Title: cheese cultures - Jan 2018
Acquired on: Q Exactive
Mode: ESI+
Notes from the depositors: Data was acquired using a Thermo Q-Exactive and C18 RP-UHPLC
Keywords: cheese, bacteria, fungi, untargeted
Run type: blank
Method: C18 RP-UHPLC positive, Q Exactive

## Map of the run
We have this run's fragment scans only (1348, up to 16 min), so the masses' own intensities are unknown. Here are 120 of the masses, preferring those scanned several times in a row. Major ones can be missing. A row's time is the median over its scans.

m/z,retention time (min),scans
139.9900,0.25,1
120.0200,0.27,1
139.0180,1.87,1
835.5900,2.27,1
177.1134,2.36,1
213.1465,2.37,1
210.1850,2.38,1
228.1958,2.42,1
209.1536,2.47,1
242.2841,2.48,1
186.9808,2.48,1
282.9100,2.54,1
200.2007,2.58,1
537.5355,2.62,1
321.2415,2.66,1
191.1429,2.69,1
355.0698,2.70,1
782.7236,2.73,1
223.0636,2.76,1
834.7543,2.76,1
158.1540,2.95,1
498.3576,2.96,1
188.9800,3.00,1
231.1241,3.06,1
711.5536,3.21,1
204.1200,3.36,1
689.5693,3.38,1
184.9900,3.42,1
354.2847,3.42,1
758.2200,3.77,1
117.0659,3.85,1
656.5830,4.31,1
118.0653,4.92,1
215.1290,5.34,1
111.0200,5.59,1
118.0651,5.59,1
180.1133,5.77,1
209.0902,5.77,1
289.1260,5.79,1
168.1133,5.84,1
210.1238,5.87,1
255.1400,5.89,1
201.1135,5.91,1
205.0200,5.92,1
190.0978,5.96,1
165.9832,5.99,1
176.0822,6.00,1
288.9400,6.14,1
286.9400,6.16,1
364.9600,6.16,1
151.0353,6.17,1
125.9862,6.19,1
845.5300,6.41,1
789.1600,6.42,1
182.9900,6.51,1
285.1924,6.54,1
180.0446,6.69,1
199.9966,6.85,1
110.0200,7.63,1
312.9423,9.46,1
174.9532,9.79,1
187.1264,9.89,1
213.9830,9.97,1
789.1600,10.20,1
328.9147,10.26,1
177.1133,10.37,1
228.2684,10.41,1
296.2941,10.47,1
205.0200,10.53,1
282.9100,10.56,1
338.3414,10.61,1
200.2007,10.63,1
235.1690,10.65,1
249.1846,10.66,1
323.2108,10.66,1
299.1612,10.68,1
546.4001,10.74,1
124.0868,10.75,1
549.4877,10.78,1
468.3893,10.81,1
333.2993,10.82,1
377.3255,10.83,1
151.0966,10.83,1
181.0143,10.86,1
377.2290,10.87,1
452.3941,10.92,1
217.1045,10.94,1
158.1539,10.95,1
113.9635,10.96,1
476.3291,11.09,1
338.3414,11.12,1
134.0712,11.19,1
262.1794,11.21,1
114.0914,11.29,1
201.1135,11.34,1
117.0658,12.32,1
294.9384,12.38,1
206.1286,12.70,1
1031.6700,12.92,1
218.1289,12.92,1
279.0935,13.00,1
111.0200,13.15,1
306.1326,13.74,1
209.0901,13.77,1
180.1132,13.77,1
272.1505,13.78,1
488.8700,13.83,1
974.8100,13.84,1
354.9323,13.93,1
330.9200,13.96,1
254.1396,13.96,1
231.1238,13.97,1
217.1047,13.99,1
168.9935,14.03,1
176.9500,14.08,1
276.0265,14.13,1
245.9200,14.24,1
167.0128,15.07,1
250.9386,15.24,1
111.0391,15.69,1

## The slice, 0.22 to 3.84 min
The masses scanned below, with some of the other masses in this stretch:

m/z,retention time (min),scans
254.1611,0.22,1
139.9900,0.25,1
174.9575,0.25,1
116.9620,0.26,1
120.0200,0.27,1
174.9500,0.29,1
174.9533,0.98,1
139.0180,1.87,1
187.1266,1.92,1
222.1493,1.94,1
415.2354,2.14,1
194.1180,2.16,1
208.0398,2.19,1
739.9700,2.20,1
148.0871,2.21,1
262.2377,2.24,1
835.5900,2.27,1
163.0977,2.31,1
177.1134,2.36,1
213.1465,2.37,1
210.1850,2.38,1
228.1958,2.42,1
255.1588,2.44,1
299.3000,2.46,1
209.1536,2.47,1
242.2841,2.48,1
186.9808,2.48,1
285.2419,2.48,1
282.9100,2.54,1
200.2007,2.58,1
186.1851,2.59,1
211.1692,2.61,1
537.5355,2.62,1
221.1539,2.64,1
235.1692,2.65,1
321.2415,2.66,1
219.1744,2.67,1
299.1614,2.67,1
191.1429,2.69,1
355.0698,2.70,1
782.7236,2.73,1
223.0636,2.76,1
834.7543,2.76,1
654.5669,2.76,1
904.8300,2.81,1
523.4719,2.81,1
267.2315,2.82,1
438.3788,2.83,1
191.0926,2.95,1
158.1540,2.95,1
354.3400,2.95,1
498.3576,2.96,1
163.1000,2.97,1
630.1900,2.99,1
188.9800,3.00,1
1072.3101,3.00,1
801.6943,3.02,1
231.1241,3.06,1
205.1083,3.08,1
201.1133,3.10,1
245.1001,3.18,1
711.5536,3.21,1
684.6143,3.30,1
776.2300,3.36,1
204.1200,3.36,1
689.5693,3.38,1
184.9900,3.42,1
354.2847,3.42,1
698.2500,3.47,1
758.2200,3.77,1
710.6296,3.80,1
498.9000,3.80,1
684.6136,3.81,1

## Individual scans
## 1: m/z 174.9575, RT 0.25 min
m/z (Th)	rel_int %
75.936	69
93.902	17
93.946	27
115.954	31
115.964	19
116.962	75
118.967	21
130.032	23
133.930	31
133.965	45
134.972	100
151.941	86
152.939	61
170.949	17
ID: Likely inorganic or metal-containing ion. Confidence 0.65.

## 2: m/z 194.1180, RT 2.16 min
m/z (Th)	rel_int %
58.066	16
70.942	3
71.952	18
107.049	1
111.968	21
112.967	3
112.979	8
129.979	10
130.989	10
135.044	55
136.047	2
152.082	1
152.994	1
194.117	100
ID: Tentatively (4-carboxyphenyl)methyl-trimethylazanium, C[N+](C)(C)Cc1ccc(C(=O)O)cc1 or a related isomer (C11H16NO2, [M]+). Confidence 0.51.
Possible structures for C11H16NO2 [M]+ (probability):
  0.30 (4-carboxyphenyl)methyl-trimethylazanium, C[N+](C)(C)Cc1ccc(C(=O)O)cc1
  0.03 (3-carboxyphenyl)methyl-trimethylazanium, C[N+](C)(C)Cc1cccc(C(=O)O)c1
  0.67 none of these
Annotated peaks:
  58.066: C3H8N+
  135.044: C8H7O2+ (C3H9N lost)
  194.117: precursor

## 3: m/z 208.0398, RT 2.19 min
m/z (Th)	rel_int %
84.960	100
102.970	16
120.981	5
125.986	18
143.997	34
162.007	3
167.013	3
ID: Reads as calcium adduct ion (CaC7H10N3O2+). Confidence 0.80.

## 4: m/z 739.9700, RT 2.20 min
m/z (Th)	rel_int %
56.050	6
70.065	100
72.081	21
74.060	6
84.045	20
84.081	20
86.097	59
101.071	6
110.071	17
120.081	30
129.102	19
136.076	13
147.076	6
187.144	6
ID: Fragments with one fitting formula: 147.076 C5H11N2O3+, 136.076 C8H10NO+, 129.102 C6H13N2O+, 120.081 C8H10N+, 110.071 C5H8N3+, 101.071 C4H9N2O+, 86.097 C5H12N+, 84.081 C5H10N+, 84.045 C4H6NO+, 74.060 C3H8NO+, 72.081 C4H10N+, 70.065 C4H8N+, 56.050 C3H6N+. Commonly read as 120.081 (phenylalanine immonium), 110.071 (histidine immonium), 86.097 (leucine or isoleucine immonium), though other structures fit.

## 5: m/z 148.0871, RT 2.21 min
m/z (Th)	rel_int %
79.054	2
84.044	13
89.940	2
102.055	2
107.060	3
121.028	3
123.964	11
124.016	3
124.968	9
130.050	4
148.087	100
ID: Tentative composition C8H10N3+.

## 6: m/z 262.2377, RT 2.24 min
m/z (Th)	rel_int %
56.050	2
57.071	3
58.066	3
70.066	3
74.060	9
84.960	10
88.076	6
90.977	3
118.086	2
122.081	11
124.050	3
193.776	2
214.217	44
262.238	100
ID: Ion formula C14H32NO3+; adduct and structure open. Confidence 0.94. Class: Organonitrogen compounds.
Possible structures for C14H32NO3 [M]+ (probability):
  0.15 CCCCCCCCCC[N+](O)(CCO)CCO (in silico)
  0.85 none of these
Annotated peaks:
  56.050: C3H6N+
  57.071: C4H9+
  58.066: C3H8N+
  70.066: C4H8N+
  74.060: C3H8NO+
  88.076: C4H10NO+
  118.086: C5H12NO2+
  122.081: C4H12NO3+
  214.217: C13H28NO+ (CH4O2 lost)
  262.238: precursor

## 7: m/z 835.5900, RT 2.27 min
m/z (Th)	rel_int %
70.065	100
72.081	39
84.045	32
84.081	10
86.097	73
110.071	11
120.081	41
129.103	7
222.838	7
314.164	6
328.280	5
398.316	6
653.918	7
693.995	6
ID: Fragments with one fitting formula: 129.103 C6H13N2O+, 120.081 C8H10N+, 110.071 C5H8N3+, 86.097 C5H12N+, 84.081 C5H10N+, 84.045 C4H6NO+, 72.081 C4H10N+, 70.065 C4H8N+. Commonly read as 120.081 (phenylalanine immonium), 86.097 (leucine or isoleucine immonium), 84.045 (glutamate or glutamine fragment), though other structures fit.

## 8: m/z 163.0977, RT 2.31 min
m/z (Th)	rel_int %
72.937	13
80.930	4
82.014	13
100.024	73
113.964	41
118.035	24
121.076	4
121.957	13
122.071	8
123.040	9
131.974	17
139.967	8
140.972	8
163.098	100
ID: Tentative composition C8H11N4+. This spectrum alone may not be enough to confirm it. Much of the strong signal is not assigned to this ion.

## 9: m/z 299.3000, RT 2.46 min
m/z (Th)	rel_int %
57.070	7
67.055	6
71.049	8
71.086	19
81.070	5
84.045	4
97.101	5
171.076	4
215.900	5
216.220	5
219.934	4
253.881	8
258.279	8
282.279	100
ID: Fragments with one fitting formula: 97.101 C7H13+, 71.086 C5H11+, 71.049 C4H7O+, 67.055 C5H7+, 57.070 C4H9+.

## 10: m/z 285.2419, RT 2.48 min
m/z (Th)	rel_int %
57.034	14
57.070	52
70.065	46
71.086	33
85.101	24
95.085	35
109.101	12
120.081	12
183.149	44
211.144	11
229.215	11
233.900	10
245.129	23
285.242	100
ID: Fragments with one fitting formula: 109.101 C8H13+, 95.085 C7H11+, 85.101 C6H13+, 71.086 C5H11+, 70.065 C4H8N+, 57.070 C4H9+, 57.034 C3H5O+. Commonly read as 70.065 (proline immonium), though other structures fit.

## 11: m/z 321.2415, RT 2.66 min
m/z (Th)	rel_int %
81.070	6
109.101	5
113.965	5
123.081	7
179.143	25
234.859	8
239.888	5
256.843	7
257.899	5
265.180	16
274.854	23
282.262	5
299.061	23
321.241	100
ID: Ion formula C20H33O3+; adduct and structure open. This scan alone may not settle the call.

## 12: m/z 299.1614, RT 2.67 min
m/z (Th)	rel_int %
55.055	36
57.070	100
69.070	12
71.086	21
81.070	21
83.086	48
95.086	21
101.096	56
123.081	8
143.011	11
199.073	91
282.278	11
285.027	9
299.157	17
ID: Ion formula C12H28O6P+; adduct and structure open. Confidence 0.91.
Annotated peaks:
  55.055: C4H7+
  57.070: C4H9+
  69.070: C5H9+
  71.086: C5H11+
  81.070: C6H9+
  83.086: C6H11+
  95.086: C7H11+
  101.096: C6H13O+
  123.081: C8H11O+
  143.011: C2H8O5P+
  199.073: C6H16O5P+

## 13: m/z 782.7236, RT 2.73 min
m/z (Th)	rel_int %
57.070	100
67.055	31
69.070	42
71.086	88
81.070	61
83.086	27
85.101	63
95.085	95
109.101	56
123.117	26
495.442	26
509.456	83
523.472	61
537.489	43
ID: Level 3: TG 45:0 | C48H92O6 | [M+NH4]+. Only the total of carbons and double bonds is known.
Annotated peaks:
  57.070: C4H9+
  67.055: C5H7+
  69.070: C5H9+
  71.086: C5H11+
  81.070: C6H9+
  83.086: C6H11+
  85.101: C6H13+
  95.085: C7H11+
  109.101: C8H13+
  123.117: C9H15+
  495.442: C31H59O4+
  509.456: C32H61O4+
  523.472: C33H63O4+
  537.489: C34H65O4+

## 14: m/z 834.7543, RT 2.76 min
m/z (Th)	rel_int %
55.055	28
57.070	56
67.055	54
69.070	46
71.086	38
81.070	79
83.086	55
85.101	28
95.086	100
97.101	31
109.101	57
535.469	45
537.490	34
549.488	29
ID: [M+NH4]+ of TG 49:2, C52H96O6 (rule-based lipid annotation).
Annotated peaks:
  55.055: C4H7+
  57.070: C4H9+
  67.055: C5H7+
  69.070: C5H9+
  71.086: C5H11+
  81.070: C6H9+
  83.086: C6H11+
  85.101: C6H13+
  95.086: C7H11+
  97.101: C7H13+
  109.101: C8H13+
  537.490: C34H65O4+
  549.488: C35H65O4+

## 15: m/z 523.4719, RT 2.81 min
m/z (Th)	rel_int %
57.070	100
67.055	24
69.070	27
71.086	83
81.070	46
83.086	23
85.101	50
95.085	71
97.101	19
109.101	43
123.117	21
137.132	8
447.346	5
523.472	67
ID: Ion formula C33H63O4+; adduct and structure open. Confidence 1.00. Class: Glycerolipids.
Annotated peaks:
  57.070: C4H9+
  67.055: C5H7+
  69.070: C5H9+
  71.086: C5H11+
  81.070: C6H9+
  83.086: C6H11+
  85.101: C6H13+
  95.085: C7H11+
  97.101: C7H13+
  109.101: C8H13+
  123.117: C9H15+
  137.132: C10H17+
  523.472: precursor

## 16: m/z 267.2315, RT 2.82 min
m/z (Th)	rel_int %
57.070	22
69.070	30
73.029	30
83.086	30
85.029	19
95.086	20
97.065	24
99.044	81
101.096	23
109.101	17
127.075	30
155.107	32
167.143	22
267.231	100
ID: Ion formula C17H31O2+; adduct and structure open. Confidence 0.99.
Annotated peaks:
  57.070: C4H9+
  69.070: C5H9+
  73.029: C3H5O2+
  83.086: C6H11+
  85.029: C4H5O2+
  95.086: C7H11+
  97.065: C6H9O+
  99.044: C5H7O2+
  101.096: C6H13O+
  109.101: C8H13+
  127.075: C7H11O2+
  155.107: C9H15O2+
  167.143: C11H19O+
  267.231: precursor

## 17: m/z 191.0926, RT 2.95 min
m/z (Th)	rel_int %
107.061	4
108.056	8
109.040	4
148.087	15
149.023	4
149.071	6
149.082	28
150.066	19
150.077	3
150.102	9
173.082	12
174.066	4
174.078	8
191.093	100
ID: Ion formula C9H11N4O+; adduct and structure open. Confidence 0.99.
Annotated peaks:
  107.061: C6H7N2+ (C3H4N2O lost)
  108.056: C5H6N3+ (C4H5NO lost)
  109.040: C5H5N2O+ (C4H6N2 lost)
  148.087: C8H10N3+ (HNCO lost)
  149.071: C8H9N2O+ (CH2N2 lost)
  149.082: C7H9N4+ (C2H2O lost)
  150.066: C7H8N3O+ (C2H3N lost)
  173.082: C9H9N4+ (H2O lost)
  174.066: C9H8N3O+ (NH3 lost)
  191.093: precursor

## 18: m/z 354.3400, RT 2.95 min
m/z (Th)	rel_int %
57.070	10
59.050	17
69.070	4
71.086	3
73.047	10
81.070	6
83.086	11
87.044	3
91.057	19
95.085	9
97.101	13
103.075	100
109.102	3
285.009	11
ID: Fragments with one fitting formula: 103.075 C5H11O2+, 97.101 C7H13+, 95.085 C7H11+, 83.086 C6H11+, 81.070 C6H9+, 59.050 C3H7O+, 57.070 C4H9+.

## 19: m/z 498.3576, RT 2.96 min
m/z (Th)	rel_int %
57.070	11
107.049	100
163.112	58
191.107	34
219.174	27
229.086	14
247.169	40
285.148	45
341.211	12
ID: Ion formula C31H48NO4+; adduct and structure open. Confidence 0.98.
Annotated peaks:
  57.070: C4H9+
  107.049: C7H7O+
  163.112: C11H15O+
  191.107: C12H15O2+
  219.174: C15H23O+
  229.086: C14H13O3+
  247.169: C16H23O2+
  285.148: C18H21O3+
  341.211: C22H29O3+

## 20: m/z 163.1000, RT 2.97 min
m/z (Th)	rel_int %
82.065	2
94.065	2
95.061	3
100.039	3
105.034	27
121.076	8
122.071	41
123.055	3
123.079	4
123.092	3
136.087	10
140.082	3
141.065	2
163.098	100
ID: Ion formula C8H11N4+; adduct and structure open. Confidence 0.92.
Annotated peaks:
  82.065: C5H8N+ (C3H3N3 lost)
  94.065: C6H8N+ (C2H3N3 lost)
  95.061: C5H7N2+ (C3H4N2 lost)
  121.076: C7H9N2+ (CH2N2 lost)
  122.071: C6H8N3+ (C2H3N lost)
  123.079: C6H9N3+•
  123.092: C7H11N2+ (CN2 lost)
  136.087: C7H10N3+ (HCN lost)
  163.098: precursor

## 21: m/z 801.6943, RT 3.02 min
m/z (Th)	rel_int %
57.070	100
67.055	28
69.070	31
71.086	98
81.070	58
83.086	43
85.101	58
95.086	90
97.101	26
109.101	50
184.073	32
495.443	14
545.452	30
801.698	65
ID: Fragments with one fitting formula: 109.101 C8H13+, 97.101 C7H13+, 95.086 C7H11+, 85.101 C6H13+, 83.086 C6H11+, 81.070 C6H9+, 71.086 C5H11+, 69.070 C5H9+, 67.055 C5H7+, 57.070 C4H9+.

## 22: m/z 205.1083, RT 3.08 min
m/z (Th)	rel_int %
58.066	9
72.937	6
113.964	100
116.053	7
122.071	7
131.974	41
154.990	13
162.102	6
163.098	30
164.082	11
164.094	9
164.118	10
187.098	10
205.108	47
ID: Mass differences fit C2H2O to 163.098. Fragments with one fitting formula: 162.102 C9H12N3+, 122.071 C6H8N3+, 58.066 C3H8N+.

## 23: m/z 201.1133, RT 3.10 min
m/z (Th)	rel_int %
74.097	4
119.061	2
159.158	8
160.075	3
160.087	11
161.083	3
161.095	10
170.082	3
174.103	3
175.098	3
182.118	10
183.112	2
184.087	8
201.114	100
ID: Ion formula C11H13N4+; adduct and structure open. Confidence 0.98.
Annotated peaks:
  119.061: C7H7N2+ (C4H6N2 lost)
  160.075: C8H8N4+•
  160.087: C9H10N3+ (C2H3N lost)
  161.083: C8H9N4+ (C3H4 lost)
  161.095: C9H11N3+•
  174.103: C10H12N3+ (HCN lost)
  175.098: C9H11N4+ (C2H2 lost)
  184.087: C11H10N3+ (NH3 lost)
  201.114: precursor

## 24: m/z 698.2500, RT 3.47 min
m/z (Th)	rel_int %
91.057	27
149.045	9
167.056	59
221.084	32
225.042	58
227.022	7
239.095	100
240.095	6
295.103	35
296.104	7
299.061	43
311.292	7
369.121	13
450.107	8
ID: Likely siloxane background ion. Confidence 0.95.

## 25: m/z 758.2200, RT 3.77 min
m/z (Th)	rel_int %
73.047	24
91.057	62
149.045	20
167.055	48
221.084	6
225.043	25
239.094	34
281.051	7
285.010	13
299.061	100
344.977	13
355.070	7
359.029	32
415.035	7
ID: Likely siloxane background ion. Confidence 0.95.

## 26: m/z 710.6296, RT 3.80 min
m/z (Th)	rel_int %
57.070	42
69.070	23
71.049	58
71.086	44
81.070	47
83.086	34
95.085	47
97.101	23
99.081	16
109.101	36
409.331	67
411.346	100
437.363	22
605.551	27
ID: Tentative composition C43H84NO6+.
Annotated peaks:
  57.070: C4H9+
  69.070: C5H9+
  71.049: C4H7O+
  71.086: C5H11+
  81.070: C6H9+
  83.086: C6H11+
  95.085: C7H11+
  97.101: C7H13+
  99.081: C6H11O+
  109.101: C8H13+
  409.331: C25H45O4+
  411.346: C25H47O4+
  437.363: C27H49O4+
  605.551: C39H73O4+

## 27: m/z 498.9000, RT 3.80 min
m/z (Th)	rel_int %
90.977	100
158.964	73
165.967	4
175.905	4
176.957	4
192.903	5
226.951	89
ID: Likely salt cluster ion. Confidence 0.96.

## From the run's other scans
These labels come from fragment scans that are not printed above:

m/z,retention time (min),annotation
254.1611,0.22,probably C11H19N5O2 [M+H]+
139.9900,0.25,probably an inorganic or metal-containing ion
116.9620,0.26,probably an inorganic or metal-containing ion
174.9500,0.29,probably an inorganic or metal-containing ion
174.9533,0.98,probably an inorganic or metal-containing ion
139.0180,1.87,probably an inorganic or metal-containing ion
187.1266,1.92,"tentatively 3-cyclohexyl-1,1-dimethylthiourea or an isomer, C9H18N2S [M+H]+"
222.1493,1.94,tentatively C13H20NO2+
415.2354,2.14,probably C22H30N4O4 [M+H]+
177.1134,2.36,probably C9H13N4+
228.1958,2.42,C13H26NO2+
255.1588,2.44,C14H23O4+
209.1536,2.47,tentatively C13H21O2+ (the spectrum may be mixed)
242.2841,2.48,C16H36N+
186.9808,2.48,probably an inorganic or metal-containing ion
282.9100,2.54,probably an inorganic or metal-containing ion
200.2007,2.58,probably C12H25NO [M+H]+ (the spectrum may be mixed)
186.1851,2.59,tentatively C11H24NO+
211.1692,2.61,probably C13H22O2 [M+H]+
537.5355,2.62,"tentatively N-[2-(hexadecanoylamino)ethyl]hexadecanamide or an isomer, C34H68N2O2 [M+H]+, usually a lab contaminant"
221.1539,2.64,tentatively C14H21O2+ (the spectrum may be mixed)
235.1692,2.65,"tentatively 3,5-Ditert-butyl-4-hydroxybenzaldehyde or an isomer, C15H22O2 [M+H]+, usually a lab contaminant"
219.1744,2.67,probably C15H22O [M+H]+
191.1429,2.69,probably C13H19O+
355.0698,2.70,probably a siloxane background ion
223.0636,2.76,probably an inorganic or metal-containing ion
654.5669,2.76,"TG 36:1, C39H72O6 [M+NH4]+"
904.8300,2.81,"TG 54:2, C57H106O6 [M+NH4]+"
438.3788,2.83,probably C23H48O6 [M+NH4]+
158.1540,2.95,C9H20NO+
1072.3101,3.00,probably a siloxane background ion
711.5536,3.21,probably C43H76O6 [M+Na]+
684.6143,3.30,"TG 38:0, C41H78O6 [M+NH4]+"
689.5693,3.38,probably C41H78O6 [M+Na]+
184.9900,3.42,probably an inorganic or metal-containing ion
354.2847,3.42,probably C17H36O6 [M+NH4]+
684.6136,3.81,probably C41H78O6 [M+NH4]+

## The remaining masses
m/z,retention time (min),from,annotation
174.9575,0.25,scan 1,probably an inorganic or metal-containing ion
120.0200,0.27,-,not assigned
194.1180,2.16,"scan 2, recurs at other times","tentatively (4-carboxyphenyl)methyl-trimethylazanium or an isomer, C11H16NO2 [M]+, usually a lab contaminant (perhaps background, or a peak's tail)"
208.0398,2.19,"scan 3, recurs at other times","probably a calcium adduct ion (perhaps background, or a peak's tail)"
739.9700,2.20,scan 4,not assigned
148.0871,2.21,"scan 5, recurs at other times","tentatively C8H10N3+ (perhaps background, or a peak's tail)"
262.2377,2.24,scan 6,C14H32NO3+
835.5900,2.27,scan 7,not assigned
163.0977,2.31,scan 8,tentatively C8H11N4+ (the spectrum may be mixed)
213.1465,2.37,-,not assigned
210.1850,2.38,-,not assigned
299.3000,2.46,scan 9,not assigned
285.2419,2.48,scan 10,not assigned
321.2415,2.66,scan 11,probably C20H33O3+
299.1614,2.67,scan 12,C12H28O6P+
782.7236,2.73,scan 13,"TG 45:0, C48H92O6 [M+NH4]+"
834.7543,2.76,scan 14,"TG 49:2, C52H96O6 [M+NH4]+"
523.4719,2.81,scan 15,C33H63O4+
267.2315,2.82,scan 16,C17H31O2+
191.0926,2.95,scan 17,C9H11N4O+
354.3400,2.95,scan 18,not assigned
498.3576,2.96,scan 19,C31H48NO4+
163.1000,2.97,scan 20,C8H11N4+
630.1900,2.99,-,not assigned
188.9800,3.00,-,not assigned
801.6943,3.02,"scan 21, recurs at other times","not assigned (perhaps background, or a peak's tail)"
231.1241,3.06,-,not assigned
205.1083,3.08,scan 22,not assigned
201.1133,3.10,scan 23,C11H13N4+
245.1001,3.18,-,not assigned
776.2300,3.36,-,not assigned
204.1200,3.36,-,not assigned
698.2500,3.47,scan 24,probably a siloxane background ion
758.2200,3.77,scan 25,probably a siloxane background ion
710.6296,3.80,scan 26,tentatively C43H84NO6+
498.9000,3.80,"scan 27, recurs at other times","probably a salt cluster ion (perhaps background, or a peak's tail)"